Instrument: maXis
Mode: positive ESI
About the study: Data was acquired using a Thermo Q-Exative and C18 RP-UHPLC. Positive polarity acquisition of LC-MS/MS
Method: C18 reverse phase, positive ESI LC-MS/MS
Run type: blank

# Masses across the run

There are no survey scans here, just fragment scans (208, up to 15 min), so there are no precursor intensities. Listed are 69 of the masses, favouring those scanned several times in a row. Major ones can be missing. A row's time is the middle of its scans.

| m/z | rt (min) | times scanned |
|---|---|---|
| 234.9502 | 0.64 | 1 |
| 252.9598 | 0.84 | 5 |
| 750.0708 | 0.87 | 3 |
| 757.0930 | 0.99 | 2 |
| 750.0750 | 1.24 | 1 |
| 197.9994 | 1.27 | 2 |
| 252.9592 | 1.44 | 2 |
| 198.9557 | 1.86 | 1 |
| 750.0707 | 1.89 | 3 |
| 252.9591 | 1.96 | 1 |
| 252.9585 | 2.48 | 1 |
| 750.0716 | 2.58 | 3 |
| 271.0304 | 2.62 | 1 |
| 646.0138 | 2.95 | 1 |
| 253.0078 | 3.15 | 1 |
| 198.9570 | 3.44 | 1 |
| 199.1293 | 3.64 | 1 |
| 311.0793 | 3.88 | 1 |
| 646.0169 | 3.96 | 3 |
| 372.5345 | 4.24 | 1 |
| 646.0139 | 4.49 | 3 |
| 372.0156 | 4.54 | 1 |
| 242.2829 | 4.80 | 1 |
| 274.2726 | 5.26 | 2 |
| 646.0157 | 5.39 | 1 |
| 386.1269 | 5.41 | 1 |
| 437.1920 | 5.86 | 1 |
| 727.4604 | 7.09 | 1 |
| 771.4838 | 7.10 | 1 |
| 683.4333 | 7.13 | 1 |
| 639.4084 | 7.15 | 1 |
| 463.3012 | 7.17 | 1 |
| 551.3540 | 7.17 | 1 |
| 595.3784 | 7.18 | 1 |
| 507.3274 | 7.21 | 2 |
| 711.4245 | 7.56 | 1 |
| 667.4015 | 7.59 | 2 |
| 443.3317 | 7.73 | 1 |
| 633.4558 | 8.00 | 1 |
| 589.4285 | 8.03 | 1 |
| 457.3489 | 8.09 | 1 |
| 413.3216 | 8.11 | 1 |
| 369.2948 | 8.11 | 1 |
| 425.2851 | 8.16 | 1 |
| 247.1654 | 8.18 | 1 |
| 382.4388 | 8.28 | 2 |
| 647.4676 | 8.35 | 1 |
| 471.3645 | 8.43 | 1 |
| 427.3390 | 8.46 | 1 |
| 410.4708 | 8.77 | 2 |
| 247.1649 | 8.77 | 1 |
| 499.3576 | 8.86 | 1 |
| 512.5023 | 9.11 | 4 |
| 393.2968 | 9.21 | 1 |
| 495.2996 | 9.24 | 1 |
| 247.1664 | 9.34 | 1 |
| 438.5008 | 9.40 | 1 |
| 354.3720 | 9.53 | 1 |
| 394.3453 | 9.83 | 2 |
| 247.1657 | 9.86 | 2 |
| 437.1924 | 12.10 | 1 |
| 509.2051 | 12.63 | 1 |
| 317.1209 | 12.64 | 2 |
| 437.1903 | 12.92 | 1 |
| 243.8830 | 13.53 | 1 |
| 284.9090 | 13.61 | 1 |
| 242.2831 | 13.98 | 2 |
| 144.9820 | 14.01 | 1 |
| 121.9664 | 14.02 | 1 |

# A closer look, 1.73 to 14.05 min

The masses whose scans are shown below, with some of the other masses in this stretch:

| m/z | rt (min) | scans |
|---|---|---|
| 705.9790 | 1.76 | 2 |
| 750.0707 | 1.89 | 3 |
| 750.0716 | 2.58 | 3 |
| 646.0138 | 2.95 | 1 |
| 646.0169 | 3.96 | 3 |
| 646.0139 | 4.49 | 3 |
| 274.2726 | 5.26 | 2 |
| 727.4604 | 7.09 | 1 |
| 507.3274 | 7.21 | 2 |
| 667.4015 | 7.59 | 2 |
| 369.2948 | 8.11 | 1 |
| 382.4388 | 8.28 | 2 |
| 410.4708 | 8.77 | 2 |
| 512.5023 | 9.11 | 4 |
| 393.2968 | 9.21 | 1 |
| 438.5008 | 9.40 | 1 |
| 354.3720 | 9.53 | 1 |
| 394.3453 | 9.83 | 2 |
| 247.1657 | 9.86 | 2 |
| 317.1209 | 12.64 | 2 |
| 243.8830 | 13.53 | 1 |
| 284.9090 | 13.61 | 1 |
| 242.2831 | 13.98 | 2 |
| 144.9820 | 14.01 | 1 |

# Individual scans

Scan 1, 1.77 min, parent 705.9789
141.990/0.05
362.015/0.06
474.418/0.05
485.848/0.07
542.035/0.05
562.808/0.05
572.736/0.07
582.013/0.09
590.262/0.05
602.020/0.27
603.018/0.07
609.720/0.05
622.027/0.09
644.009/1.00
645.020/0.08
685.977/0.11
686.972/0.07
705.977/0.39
Precursor ion composition C19H22FKNO20S2+; no structure assigned.
Peak formulas, by exact mass:
- 141.990 C3H5KNO3+
- 602.020 C17H22FKNO17S+ (loss of C2O3S)
- 622.027 C19H21KNO20+ (loss of HFS2)
- 685.977 C19H21KNO20S2+ (loss of HF)
- 705.977 C19H22FKNO20S2+ (precursor)

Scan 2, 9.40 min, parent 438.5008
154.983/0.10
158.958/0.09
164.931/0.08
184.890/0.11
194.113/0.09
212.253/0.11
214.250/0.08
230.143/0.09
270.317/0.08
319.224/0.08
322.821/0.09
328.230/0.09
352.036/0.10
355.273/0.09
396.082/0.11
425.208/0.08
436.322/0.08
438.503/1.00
Best ion formula, uncertain: C30H64N+. This scan alone may not settle the call.

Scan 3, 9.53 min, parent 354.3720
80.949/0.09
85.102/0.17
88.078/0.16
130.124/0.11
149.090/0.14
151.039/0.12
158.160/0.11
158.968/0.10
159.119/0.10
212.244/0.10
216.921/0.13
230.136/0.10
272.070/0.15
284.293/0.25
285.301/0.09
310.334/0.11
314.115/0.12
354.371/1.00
Ion formula C23H48NO+; adduct and structure open. This scan alone may not settle the call.

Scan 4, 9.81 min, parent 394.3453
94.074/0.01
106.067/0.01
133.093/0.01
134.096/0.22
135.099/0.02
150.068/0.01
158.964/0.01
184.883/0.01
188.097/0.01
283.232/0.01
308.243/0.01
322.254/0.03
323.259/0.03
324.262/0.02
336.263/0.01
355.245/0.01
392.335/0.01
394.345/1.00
Likely formula C28H43N ([M+H]+, ion C28H44N+). This scan alone may not settle the call.
Peak formulas, by exact mass:
- 134.096 C9H12N+
- 322.254 C23H32N+ (loss of C5H12)
- 394.345 C28H44N+ (precursor)

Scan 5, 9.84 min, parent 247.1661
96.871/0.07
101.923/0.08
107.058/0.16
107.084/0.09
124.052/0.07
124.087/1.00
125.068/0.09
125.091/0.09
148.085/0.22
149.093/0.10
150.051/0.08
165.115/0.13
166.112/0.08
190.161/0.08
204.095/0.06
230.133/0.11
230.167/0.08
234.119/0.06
Ion formula C12H19N6+; adduct and structure open. This scan alone may not settle the call.
Peak formulas, by exact mass:
- 107.084 C8H11+ (loss of C4H8N6)
- 124.087 C6H10N3+ (loss of C6H9N3)

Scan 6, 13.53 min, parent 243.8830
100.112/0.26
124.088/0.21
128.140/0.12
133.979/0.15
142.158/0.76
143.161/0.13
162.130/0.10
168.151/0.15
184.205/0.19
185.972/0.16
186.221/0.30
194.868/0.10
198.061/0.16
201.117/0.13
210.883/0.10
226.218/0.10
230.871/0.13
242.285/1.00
Unknown.

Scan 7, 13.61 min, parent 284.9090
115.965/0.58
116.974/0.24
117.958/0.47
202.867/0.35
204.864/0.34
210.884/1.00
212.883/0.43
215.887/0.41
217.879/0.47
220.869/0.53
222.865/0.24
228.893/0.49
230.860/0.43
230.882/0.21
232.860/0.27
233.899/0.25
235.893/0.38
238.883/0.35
Likely inorganic or metal-containing ion. This scan alone may not settle the call.

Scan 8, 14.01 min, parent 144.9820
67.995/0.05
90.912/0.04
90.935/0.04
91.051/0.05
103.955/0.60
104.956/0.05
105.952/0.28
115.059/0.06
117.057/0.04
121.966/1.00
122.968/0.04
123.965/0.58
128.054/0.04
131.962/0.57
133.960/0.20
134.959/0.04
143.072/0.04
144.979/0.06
Likely inorganic or metal-containing ion.

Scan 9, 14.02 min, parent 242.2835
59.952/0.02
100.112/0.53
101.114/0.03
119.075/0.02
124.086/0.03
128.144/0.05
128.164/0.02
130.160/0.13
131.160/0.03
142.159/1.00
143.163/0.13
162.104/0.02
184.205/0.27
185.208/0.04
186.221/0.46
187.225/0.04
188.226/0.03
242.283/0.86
Likely Tetrabutylammonium, CCCC[N+](CCCC)(CCCC)CCCC (C16H36N, [M]+). Likely class: Organonitrogen compounds.
Possible structures for C16H36N [M]+ (probability):
- 0.81 Tetrabutylammonium, CCCC[N+](CCCC)(CCCC)CCCC
- 0.19 something else
Peak formulas, by exact mass:
- 100.112 C6H14N+ (loss of C10H22)
- 128.144 C8H18N+ (loss of C8H18)
- 130.160 C8H20N+ (loss of C8H16)
- 142.159 C9H20N+ (loss of C7H16)
- 184.205 C12H26N+ (loss of C4H10)
- 186.221 C12H28N+ (loss of C4H8)
- 242.283 C16H36N+ (precursor)

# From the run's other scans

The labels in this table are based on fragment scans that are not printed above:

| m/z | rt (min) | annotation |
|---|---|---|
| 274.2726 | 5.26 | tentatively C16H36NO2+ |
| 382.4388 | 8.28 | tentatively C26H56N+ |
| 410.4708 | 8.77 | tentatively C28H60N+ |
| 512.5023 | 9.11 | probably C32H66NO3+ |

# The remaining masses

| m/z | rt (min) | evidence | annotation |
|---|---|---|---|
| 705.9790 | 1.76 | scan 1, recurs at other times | C19H22FKNO20S2+ (perhaps background, or a peak's tail) |
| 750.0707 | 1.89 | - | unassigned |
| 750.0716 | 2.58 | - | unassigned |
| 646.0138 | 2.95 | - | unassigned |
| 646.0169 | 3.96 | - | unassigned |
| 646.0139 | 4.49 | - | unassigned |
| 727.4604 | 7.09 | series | probably a PEG-type polymer or detergent, one of a series 44.026 Da apart in neutral mass |
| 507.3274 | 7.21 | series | probably a PEG-type polymer or detergent, one of a series 44.026 Da apart in neutral mass |
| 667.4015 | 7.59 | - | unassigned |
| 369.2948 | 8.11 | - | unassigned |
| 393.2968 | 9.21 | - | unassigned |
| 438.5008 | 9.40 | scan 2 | tentatively C30H64N+ |
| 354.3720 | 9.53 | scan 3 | probably C23H48NO+ |
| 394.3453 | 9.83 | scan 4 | probably C28H43N [M+H]+ |
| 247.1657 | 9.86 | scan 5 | probably C12H19N6+ |
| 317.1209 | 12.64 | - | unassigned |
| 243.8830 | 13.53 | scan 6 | unassigned |
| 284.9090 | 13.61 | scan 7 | probably an inorganic or metal-containing ion |
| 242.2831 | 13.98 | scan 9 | likely Tetrabutylammonium, C16H36N [M]+, usually a lab contaminant |
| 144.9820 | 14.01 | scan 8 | probably an inorganic or metal-containing ion |